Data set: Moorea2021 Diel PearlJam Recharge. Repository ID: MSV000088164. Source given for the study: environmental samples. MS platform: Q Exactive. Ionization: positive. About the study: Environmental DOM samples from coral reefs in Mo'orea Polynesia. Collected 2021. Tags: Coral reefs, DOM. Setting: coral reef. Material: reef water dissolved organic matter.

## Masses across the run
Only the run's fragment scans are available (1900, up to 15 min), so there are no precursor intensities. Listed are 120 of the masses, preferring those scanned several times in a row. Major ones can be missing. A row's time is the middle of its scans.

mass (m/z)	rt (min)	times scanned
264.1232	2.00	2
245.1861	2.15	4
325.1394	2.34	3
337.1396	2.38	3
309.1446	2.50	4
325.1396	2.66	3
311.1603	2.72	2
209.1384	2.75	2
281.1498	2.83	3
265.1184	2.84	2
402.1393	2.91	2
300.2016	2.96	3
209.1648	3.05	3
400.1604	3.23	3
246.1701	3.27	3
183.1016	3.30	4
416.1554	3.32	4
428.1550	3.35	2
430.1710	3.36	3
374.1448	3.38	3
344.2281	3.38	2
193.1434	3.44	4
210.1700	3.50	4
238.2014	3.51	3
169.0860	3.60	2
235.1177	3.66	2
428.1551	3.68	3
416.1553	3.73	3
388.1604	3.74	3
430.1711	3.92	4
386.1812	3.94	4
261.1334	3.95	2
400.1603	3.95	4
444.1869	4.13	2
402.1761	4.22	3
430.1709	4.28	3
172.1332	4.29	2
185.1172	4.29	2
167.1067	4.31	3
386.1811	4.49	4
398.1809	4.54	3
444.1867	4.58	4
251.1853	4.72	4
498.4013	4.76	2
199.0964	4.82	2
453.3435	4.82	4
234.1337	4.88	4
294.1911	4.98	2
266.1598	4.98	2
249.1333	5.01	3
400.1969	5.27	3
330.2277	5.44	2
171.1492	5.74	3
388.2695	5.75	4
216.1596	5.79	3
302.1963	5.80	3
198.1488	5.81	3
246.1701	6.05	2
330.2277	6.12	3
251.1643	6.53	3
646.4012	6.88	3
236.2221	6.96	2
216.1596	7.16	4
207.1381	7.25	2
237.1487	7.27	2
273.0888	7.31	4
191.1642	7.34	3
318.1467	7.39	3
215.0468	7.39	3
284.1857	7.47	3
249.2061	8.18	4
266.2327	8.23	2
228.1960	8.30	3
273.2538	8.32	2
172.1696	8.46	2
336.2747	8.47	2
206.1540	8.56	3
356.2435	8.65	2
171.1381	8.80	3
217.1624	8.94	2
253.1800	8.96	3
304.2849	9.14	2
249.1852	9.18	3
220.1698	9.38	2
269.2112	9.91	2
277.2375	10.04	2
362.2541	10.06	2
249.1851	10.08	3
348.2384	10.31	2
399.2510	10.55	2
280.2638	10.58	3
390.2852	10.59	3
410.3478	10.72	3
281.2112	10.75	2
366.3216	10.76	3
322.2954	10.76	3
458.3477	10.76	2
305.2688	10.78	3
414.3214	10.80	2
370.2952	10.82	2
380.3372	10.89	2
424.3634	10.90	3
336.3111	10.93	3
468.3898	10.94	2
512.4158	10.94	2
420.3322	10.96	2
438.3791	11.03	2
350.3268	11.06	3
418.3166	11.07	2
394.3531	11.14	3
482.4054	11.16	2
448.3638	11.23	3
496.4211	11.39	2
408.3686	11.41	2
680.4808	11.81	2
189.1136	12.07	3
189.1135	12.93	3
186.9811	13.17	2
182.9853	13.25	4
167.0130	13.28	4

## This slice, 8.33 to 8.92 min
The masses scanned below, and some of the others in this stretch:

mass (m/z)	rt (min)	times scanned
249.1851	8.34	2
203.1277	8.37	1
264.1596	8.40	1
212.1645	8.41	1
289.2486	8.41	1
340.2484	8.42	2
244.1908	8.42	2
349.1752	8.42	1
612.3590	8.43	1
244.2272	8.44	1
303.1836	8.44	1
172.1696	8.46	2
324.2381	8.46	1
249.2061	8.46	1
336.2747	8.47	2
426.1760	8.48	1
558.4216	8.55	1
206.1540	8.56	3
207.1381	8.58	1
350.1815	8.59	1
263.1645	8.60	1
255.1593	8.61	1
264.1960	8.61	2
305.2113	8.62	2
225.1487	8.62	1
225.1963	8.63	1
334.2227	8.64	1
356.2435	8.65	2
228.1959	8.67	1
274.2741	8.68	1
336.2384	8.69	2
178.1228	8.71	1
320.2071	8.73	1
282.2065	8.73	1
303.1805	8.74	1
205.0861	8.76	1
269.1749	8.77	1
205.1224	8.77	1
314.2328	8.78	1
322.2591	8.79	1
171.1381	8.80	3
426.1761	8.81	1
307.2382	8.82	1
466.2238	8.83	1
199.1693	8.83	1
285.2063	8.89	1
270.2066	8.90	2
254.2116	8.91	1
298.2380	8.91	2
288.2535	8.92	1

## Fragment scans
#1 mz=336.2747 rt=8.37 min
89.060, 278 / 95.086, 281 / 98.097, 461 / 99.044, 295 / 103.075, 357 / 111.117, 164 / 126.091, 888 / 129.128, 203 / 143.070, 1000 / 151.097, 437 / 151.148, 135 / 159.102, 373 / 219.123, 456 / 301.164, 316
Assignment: Best ion formula, uncertain: C17H38NO5+.
Assigned peaks: 159.102 = C8H15O3+; 151.148 = C11H19+; 151.097 = C6H15O4+; 143.070 = C7H11O3+; 129.128 = C8H17O+; 126.091 = C7H12NO+; 111.117 = C8H15+; 103.075 = C5H11O2+; 99.044 = C5H7O2+; 98.097 = C6H12N+; 95.086 = C7H11+

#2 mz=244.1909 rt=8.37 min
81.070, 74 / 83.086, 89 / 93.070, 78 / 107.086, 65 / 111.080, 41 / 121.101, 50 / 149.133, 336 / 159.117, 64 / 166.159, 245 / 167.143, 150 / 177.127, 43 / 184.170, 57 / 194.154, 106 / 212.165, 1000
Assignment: Ion formula C13H26NO3+; adduct and structure open.
Assigned peaks: 212.165 = C12H22NO2+ (loss of CH4O); 194.154 = C12H20NO+; 184.170 = C11H22NO+ (loss of C2H4O2); 177.127 = C12H17O+; 167.143 = C11H19O+ (loss of C2H7NO2); 166.159 = C11H20N+ (loss of C2H6O3); 159.117 = C12H15+; 149.133 = C11H17+; 121.101 = C9H13+; 111.080 = C7H11O+; 107.086 = C8H11+; 93.070 = C7H9+; 83.086 = C6H11+; 81.070 = C6H9+

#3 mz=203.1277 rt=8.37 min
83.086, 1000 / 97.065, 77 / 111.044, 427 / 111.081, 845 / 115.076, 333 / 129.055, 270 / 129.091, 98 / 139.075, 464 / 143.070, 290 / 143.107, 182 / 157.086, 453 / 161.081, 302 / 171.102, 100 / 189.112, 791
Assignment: C10H19O4+; most likely C10H18O4 as [M+H]+. No structure assigned. Likely class: Fatty Acyls.
Assigned peaks: 189.112 = C9H17O4+ (loss of CH2); 171.102 = C9H15O3+ (loss of CH4O); 161.081 = C7H13O4+ (loss of C3H6); 157.086 = C8H13O3+ (loss of C2H6O); 143.107 = C8H15O2+ (loss of C2H4O2); 143.070 = C7H11O3+ (loss of C3H8O); 139.075 = C8H11O2+; 129.091 = C7H13O2+ (loss of C3H6O2); 129.055 = C6H9O3+ (loss of C4H10O); 115.076 = C6H11O2+ (loss of C4H8O2); 111.081 = C7H11O+ (loss of C3H8O3); 111.044 = C6H7O2+; 97.065 = C6H9O+; 83.086 = C6H11+
Candidates for C10H18O4 [M+H]+, with the chance of each: 18% 8-ethoxy-8-oxooctanoic acid, CCOC(=O)CCCCCCC(=O)O; 13% Dimethyl suberate, COC(=O)CCCCCCC(=O)OC; 9% Sebacic acid, O=C(O)CCCCCCCCC(=O)O; 8% COC(=O)CCCCCCCC(=O)O; 52% other

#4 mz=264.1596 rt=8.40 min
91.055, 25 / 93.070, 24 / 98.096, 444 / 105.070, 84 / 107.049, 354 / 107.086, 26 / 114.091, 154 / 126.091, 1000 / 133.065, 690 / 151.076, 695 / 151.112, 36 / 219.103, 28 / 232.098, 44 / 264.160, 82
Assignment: Ion formula C15H22NO3+; adduct and structure open.
Assigned peaks: 264.160 = precursor; 151.076 = C9H11O2+; 133.065 = C9H9O+; 126.091 = C7H12NO+; 114.091 = C6H12NO+; 107.049 = C7H7O+; 105.070 = C8H9+; 98.096 = C6H12N+

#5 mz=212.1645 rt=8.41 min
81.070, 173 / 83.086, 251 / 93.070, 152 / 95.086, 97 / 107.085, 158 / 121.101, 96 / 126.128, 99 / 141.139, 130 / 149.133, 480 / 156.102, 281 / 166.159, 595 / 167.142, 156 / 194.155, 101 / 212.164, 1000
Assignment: Ion formula C12H22NO2+; adduct and structure open.
Assigned peaks: 212.164 = precursor; 194.155 = C12H20NO+ (loss of H2O); 167.142 = C11H19O+ (loss of CH3NO); 166.159 = C11H20N+ (loss of CH2O2); 156.102 = C8H14NO2+ (loss of C4H8); 149.133 = C11H17+ (loss of CH5NO2); 126.128 = C8H16N+ (loss of C4H6O2); 121.101 = C9H13+ (loss of C3H9NO2); 107.085 = C8H11+; 95.086 = C7H11+; 93.070 = C7H9+; 83.086 = C6H11+; 81.070 = C6H9+

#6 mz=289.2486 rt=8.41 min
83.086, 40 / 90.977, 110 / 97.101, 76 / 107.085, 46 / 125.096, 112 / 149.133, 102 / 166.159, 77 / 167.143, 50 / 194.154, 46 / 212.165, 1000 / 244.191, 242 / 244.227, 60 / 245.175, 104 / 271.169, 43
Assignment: Best ion formula, uncertain: C15H33N2O3+.
Assigned peaks: 244.227 = C14H30NO2+ (loss of CH3NO); 244.191 = C13H26NO3+ (loss of C2H7N); 212.165 = C12H22NO2+; 194.154 = C12H20NO+; 149.133 = C11H17+; 125.096 = C8H13O+; 107.085 = C8H11+; 97.101 = C7H13+

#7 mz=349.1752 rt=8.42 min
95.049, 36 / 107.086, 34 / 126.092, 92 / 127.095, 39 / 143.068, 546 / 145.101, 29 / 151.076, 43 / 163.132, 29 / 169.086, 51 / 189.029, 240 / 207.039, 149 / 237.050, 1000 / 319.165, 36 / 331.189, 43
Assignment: Best ion formula, uncertain: C14H31NaO6P+.
Assigned peaks: 237.050 = C6H15NaO6P+; 207.039 = C5H13NaO5P+; 189.029 = C5H11NaO4P+; 169.086 = C9H13O3+; 151.076 = C9H11O2+; 143.068 = C5H12NaO3+

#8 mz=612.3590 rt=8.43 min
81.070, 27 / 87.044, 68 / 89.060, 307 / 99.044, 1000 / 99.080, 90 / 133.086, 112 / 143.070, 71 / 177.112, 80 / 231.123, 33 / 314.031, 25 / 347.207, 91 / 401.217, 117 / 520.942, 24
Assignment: C28H54NO13+; most likely C28H50O13 as [M+NH4]+. No structure assigned.
Assigned peaks: 347.207 = C17H31O7+; 177.112 = C8H17O4+; 143.070 = C7H11O3+; 133.086 = C6H13O3+; 99.080 = C6H11O+; 99.044 = C5H7O2+; 89.060 = C4H9O2+; 87.044 = C4H7O2+

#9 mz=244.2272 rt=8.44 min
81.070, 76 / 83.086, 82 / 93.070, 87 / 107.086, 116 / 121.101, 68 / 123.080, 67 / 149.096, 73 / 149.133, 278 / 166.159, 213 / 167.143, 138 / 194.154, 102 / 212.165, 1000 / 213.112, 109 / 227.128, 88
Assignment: Ion formula C14H30NO2+; adduct and structure open. Much of the strong signal is not assigned to this ion.

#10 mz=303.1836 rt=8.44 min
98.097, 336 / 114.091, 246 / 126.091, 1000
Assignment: By mass alone: 126.091 C7H12NO+, 114.091 C6H12NO+, 98.097 C6H12N+.

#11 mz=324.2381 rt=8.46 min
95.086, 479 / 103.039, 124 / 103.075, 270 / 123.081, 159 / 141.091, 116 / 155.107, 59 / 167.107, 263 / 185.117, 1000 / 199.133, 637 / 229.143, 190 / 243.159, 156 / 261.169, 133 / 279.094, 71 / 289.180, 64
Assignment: C15H34NO6+; most likely C15H30O6 as [M+NH4]+. No structure assigned.
Assigned peaks: 261.169 = C13H25O5+; 243.159 = C13H23O4+; 229.143 = C12H21O4+; 167.107 = C10H15O2+; 155.107 = C9H15O2+; 141.091 = C8H13O2+; 123.081 = C8H11O+; 103.075 = C5H11O2+; 103.039 = C4H7O3+; 95.086 = C7H11+

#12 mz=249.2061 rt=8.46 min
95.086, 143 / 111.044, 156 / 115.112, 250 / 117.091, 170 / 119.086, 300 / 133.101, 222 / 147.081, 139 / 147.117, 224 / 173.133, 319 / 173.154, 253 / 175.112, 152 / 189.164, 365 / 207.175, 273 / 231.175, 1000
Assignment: Best ion formula, uncertain: C13H29O4+. A better scan would help confirm this.

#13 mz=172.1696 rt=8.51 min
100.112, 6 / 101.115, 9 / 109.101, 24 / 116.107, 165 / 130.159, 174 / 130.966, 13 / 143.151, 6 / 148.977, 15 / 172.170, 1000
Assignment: C10H22NO+; most likely C10H21NO as [M+H]+. No structure assigned.
Assigned peaks: 172.170 = precursor; 130.159 = C8H20N+ (loss of C2H2O); 116.107 = C6H14NO+ (loss of C4H8); 109.101 = C8H13+
Candidates for C10H21NO [M+H]+, with the chance of each: 17% N,N-Dibutylacetamide, CCCCN(CCCC)C(C)=O; 83% other

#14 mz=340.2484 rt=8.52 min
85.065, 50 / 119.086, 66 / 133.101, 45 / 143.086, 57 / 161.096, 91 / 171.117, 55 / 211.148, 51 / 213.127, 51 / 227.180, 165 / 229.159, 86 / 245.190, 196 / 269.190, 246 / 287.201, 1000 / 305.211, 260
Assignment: Ion formula C19H34NO4+; adduct and structure open.
Assigned peaks: 305.211 = C19H29O3+ (loss of H2O + NH3); 287.201 = C19H27O2+ (loss of 2 H2O + NH3); 269.190 = C19H25O+; 245.190 = C17H25O+; 229.159 = C16H21O+; 227.180 = C17H23+; 211.148 = C16H19+; 171.117 = C13H15+; 161.096 = C11H13O+; 143.086 = C11H11+; 133.101 = C10H13+; 119.086 = C9H11+; 85.065 = C5H9O+

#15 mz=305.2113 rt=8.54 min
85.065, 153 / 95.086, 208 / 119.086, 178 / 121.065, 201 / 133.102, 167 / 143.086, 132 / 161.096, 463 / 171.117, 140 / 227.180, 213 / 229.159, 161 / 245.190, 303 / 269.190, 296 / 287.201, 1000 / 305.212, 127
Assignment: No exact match. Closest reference: parthenolide, C=C1C(=O)OC2C1CCC(C)=CCCC1(C)OC21 ([M+H]+ 249.1485), shifted by +56.0626 (+C4H8). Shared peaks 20, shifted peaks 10. Formula C19H28O3, [M+H]+. The formula is firmer than the structure.
Assigned peaks: 305.212 = precursor; 287.201 = C19H27O2+ (loss of H2O); 269.190 = C19H25O+ (loss of 2 H2O); 245.190 = C17H25O+ (loss of C2H4O2); 229.159 = C16H21O+ (loss of C3H8O2); 227.180 = C17H23+ (loss of C2H6O3); 171.117 = C13H15+; 161.096 = C11H13O+; 143.086 = C11H11+; 133.102 = C10H13+; 121.065 = C8H9O+; 119.086 = C9H11+; 95.086 = C7H11+

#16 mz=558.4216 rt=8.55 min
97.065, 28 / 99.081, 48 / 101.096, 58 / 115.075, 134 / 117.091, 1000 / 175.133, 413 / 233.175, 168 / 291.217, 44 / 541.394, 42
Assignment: Tentatively PPG (9), CC(O)COC(C)COC(C)COC(C)COC(C)COC(C)COC(C)COC(C)COC(C)CO (C27H56O10, [M+NH4]+). Likely class: Organooxygen compounds.
Assigned peaks: 541.394 = C27H57O10+ (loss of NH3); 291.217 = C15H31O5+; 233.175 = C12H25O4+; 175.133 = C9H19O3+; 117.091 = C6H13O2+; 115.075 = C6H11O2+; 101.096 = C6H13O+; 99.081 = C6H11O+
Candidates for C27H56O10 [M+NH4]+, with the chance of each: 67% PPG (9), CC(O)COC(C)COC(C)COC(C)COC(C)COC(C)COC(C)COC(C)COC(C)CO; 33% other

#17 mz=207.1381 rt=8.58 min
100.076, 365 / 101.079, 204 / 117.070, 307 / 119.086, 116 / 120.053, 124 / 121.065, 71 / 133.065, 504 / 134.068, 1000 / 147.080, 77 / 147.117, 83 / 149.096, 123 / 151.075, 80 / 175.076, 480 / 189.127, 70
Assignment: C13H19O2+; most likely C13H18O2 as [M+H]+. No structure assigned.

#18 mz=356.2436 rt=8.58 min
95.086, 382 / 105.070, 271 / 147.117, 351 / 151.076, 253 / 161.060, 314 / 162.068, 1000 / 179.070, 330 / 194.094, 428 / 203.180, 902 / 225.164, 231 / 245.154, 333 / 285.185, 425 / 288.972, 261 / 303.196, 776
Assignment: C19H34NO5+; most likely C19H30O5 as [M+NH4]+. No structure assigned.
Assigned peaks: 303.196 = C19H27O3+ (loss of 2 H2O + NH3); 285.185 = C19H25O2+; 245.154 = C16H21O2+; 225.164 = C17H21+; 203.180 = C15H23+; 194.094 = C11H14O3+•; 179.070 = C10H11O3+; 162.068 = C10H10O2+•; 161.060 = C10H9O2+; 151.076 = C9H11O2+; 147.117 = C11H15+; 105.070 = C8H9+; 95.086 = C7H11+

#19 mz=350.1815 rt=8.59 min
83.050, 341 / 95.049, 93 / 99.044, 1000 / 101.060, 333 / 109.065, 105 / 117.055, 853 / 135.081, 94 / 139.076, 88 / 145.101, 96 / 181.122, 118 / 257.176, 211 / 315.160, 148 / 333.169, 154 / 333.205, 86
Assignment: Ion formula C15H28NO8+; adduct and structure open.
Assigned peaks: 257.176 = C14H25O4+ (loss of CH3NO4); 181.122 = C11H17O2+; 145.101 = C11H13+; 139.076 = C8H11O2+; 135.081 = C9H11O+; 117.055 = C5H9O3+; 109.065 = C7H9O+; 101.060 = C5H9O2+; 99.044 = C5H7O2+; 95.049 = C6H7O+; 83.050 = C5H7O+

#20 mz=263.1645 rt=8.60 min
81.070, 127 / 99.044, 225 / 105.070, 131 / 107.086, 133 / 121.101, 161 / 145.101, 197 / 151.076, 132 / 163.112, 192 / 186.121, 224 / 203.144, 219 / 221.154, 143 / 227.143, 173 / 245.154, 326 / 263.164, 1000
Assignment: Ion formula C16H23O3+; adduct and structure open.
Assigned peaks: 263.164 = precursor; 245.154 = C16H21O2+ (loss of H2O); 227.143 = C16H19O+ (loss of 2 H2O); 221.154 = C14H21O2+ (loss of C2H2O); 203.144 = C14H19O+ (loss of C2H4O2); 163.112 = C11H15O+; 151.076 = C9H11O2+; 145.101 = C11H13+; 121.101 = C9H13+; 107.086 = C8H11+; 105.070 = C8H9+; 99.044 = C5H7O2+; 81.070 = C6H9+

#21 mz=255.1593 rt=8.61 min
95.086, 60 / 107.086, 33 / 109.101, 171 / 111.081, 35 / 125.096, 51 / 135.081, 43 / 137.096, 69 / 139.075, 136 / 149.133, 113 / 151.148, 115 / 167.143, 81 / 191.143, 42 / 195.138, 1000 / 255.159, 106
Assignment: Ion formula C14H23O4+; adduct and structure open.
Assigned peaks: 255.159 = precursor; 195.138 = C12H19O2+ (loss of C2H4O2); 191.143 = C13H19O+ (loss of CH2O2 + H2O); 167.143 = C11H19O+ (loss of C3H4O3); 151.148 = C11H19+; 149.133 = C11H17+; 139.075 = C8H11O2+; 137.096 = C9H13O+; 135.081 = C9H11O+; 125.096 = C8H13O+; 109.101 = C8H13+; 95.086 = C7H11+

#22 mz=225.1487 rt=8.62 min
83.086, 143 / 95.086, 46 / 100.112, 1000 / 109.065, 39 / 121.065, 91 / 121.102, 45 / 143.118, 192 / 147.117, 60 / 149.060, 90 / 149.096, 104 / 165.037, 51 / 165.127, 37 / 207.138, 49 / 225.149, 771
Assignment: C13H21O3+; most likely C13H20O3 as [M+H]+. No structure assigned.

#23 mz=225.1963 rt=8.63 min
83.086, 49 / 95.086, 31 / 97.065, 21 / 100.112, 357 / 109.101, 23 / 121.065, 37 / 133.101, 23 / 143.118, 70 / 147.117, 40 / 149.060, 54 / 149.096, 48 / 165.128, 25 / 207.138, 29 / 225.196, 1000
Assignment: Tentatively Dicyclohexylurea, O=C(NC1CCCCC1)NC1CCCCC1 (C13H24N2O, [M+H]+).
Assigned peaks: 225.196 = precursor; 165.128 = C11H17O+ (loss of C2H8N2); 147.117 = C11H15+; 143.118 = C7H15N2O+ (loss of C6H10); 133.101 = C10H13+; 121.065 = C8H9O+; 109.101 = C8H13+; 100.112 = C6H14N+; 97.065 = C6H9O+; 95.086 = C7H11+; 83.086 = C6H11+
Candidates for C13H24N2O [M+H]+, with the chance of each: 69% Dicyclohexylurea, O=C(NC1CCCCC1)NC1CCCCC1; 31% other

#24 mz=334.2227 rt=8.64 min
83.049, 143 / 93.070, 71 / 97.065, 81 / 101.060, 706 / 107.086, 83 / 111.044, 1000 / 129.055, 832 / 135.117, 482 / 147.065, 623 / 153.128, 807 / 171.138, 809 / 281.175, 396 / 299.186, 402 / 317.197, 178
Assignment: C16H32NO6+; most likely C16H28O6 as [M+NH4]+. No structure assigned.
Assigned peaks: 317.197 = C16H29O6+ (loss of NH3); 299.186 = C16H27O5+ (loss of H2O + NH3); 281.175 = C16H25O4+ (loss of 2 H2O + NH3); 171.138 = C10H19O2+; 153.128 = C10H17O+; 147.065 = C6H11O4+; 135.117 = C10H15+; 129.055 = C6H9O3+; 111.044 = C6H7O2+; 107.086 = C8H11+; 101.060 = C5H9O2+; 97.065 = C6H9O+; 93.070 = C7H9+; 83.049 = C5H7O+
Candidates for C16H28O6 [M+NH4]+, with the chance of each: 17% O=C(O)CCCCCCCCCOC(=O)CCCCC(=O)O (in silico); 83% other

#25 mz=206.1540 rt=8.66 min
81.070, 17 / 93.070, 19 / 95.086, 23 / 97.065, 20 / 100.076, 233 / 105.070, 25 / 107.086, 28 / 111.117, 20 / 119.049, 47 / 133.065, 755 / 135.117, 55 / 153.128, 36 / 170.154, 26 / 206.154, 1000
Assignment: Ion formula C13H20NO+; adduct and structure open.
Assigned peaks: 206.154 = precursor; 153.128 = C10H17O+ (loss of C3H3N); 135.117 = C10H15+ (loss of C3H5NO); 133.065 = C9H9O+ (loss of C4H11N); 119.049 = C8H7O+ (loss of C5H13N); 100.076 = C5H10NO+

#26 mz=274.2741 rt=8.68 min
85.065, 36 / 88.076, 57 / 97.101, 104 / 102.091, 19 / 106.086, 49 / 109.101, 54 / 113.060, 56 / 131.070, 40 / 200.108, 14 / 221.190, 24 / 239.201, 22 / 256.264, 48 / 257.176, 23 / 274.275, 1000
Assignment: Ion formula C16H36NO2+; adduct and structure open.
Assigned peaks: 274.275 = precursor; 256.264 = C16H34NO+ (loss of H2O); 109.101 = C8H13+; 97.101 = C7H13+; 85.065 = C5H9O+

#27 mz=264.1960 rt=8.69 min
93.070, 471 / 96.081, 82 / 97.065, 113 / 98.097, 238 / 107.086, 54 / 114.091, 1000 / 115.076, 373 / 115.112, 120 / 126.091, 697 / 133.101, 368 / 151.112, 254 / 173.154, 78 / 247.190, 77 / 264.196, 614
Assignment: Ion formula C16H26NO2+; adduct and structure open.
Assigned peaks: 264.196 = precursor; 173.154 = C10H21O2+ (loss of C6H5N); 151.112 = C10H15O+; 133.101 = C10H13+; 126.091 = C7H12NO+; 115.112 = C7H15O+; 115.076 = C6H11O2+; 114.091 = C6H12NO+; 107.086 = C8H11+; 98.097 = C6H12N+; 97.065 = C6H9O+; 96.081 = C6H10N+; 93.070 = C7H9+

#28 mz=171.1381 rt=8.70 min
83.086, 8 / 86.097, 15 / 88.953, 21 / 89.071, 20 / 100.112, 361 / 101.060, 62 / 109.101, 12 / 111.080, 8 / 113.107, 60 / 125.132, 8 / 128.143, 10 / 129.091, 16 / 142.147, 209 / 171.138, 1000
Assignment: C10H19O2+; most likely C10H18O2 as [M+H]+. No structure assigned.

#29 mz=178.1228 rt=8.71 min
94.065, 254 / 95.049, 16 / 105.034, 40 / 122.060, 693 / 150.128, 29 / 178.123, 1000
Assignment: C11H16NO+; most likely C11H15NO as [M+H]+. No structure assigned.
Assigned peaks: 178.123 = precursor; 150.128 = C10H16N+ (loss of CO); 122.060 = C7H8NO+ (loss of C4H8); 105.034 = C7H5O+ (loss of C4H11N); 94.065 = C6H8N+ (loss of C5H8O)

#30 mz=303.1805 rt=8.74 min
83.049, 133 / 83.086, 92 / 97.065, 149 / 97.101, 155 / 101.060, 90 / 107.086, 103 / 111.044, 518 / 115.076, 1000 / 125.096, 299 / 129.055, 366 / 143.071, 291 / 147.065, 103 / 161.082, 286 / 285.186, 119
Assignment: C15H27O6+; most likely C15H26O6 as [M+H]+. No structure assigned.
Assigned peaks: 161.082 = C7H13O4+; 147.065 = C6H11O4+; 143.071 = C7H11O3+; 129.055 = C6H9O3+; 125.096 = C8H13O+; 115.076 = C6H11O2+; 111.044 = C6H7O2+; 107.086 = C8H11+; 101.060 = C5H9O2+; 97.101 = C7H13+; 97.065 = C6H9O+; 83.086 = C6H11+; 83.049 = C5H7O+

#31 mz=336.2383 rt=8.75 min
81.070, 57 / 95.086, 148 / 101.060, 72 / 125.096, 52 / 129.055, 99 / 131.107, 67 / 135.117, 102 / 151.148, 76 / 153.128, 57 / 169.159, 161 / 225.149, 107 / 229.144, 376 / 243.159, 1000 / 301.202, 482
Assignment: C16H34NO6+; most likely C16H30O6 as [M+NH4]+. No structure assigned.
Assigned peaks: 301.202 = C16H29O5+ (loss of H2O + NH3); 243.159 = C13H23O4+; 225.149 = C13H21O3+; 169.159 = C11H21O+; 153.128 = C10H17O+; 151.148 = C11H19+; 135.117 = C10H15+; 131.107 = C7H15O2+; 129.055 = C6H9O3+; 125.096 = C8H13O+; 101.060 = C5H9O2+; 95.086 = C7H11+; 81.070 = C6H9+

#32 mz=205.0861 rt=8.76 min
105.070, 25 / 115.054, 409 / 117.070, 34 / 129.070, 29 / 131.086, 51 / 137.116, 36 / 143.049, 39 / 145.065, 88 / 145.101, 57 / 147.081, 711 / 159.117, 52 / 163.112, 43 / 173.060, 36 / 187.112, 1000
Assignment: Ion formula C12H13O3+; adduct and structure open.
Assigned peaks: 147.081 = C10H11O+ (loss of C2H2O2); 145.065 = C10H9O+ (loss of C2H4O2); 131.086 = C10H11+ (loss of C2H2O3); 115.054 = C9H7+ (loss of C3H6O3)

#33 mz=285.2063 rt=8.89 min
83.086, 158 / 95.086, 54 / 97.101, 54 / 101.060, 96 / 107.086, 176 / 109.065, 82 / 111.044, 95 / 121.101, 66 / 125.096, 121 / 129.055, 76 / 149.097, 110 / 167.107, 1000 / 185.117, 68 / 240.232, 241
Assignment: Ion formula C16H29O4+; adduct and structure open.
Assigned peaks: 185.117 = C10H17O3+; 167.107 = C10H15O2+; 149.097 = C10H13O+; 129.055 = C6H9O3+; 125.096 = C8H13O+; 121.101 = C9H13+; 111.044 = C6H7O2+; 109.065 = C7H9O+; 107.086 = C8H11+; 101.060 = C5H9O2+; 97.101 = C7H13+; 95.086 = C7H11+; 83.086 = C6H11+

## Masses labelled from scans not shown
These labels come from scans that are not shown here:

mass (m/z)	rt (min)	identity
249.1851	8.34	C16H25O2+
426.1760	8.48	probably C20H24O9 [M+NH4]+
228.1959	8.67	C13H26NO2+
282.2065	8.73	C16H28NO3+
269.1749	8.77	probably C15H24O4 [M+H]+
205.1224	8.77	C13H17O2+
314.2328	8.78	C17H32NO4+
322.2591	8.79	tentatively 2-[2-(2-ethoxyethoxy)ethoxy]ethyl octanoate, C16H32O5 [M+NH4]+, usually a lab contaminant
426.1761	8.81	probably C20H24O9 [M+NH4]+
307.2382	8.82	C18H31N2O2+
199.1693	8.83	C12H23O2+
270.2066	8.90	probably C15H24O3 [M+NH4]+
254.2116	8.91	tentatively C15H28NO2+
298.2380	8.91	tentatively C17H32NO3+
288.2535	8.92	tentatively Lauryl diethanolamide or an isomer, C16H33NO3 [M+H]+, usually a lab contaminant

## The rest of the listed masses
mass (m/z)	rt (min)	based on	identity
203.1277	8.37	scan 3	probably C10H18O4 [M+H]+
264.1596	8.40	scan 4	C15H22NO3+
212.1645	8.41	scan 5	C12H22NO2+
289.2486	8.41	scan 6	tentatively C15H33N2O3+
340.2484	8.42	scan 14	C19H34NO4+
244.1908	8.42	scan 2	C13H26NO3+
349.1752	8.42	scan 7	tentatively C14H31NaO6P+
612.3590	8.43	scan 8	probably C28H50O13 [M+NH4]+
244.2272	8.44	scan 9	probably C14H30NO2+ (the spectrum may be mixed)
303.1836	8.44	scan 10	not assigned
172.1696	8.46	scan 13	probably C10H21NO [M+H]+
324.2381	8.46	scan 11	probably C15H30O6 [M+NH4]+
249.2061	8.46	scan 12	tentatively C13H29O4+
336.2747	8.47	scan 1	tentatively C17H38NO5+
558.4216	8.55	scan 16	tentatively PPG (9), C27H56O10 [M+NH4]+, usually a lab contaminant
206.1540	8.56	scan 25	C13H20NO+
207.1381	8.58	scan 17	probably C13H18O2 [M+H]+
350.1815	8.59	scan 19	C15H28NO8+
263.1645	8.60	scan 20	C16H23O3+
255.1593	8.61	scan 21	C14H23O4+
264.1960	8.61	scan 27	C16H26NO2+
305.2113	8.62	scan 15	probably C19H28O3 [M+H]+
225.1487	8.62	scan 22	probably C13H20O3 [M+H]+
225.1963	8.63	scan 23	tentatively Dicyclohexylurea, C13H24N2O [M+H]+, usually a lab contaminant
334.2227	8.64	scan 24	probably C16H28O6 [M+NH4]+
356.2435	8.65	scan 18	probably C19H30O5 [M+NH4]+
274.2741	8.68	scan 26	C16H36NO2+
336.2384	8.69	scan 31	probably C16H30O6 [M+NH4]+
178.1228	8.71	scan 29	probably C11H15NO [M+H]+
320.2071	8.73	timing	probably [M+NH4]+ of the molecule that gives 303.1805 (C15H26O6)
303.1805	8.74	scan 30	probably C15H26O6 [M+H]+
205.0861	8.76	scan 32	C12H13O3+
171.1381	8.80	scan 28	probably C10H18O2 [M+H]+
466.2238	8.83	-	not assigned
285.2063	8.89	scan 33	C16H29O4+

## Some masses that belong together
- At 8.74 min, 2 masses probably come from one molecule, C15H26O6: 303.1805 [M+H]+ and 320.2071 [M+NH4]+.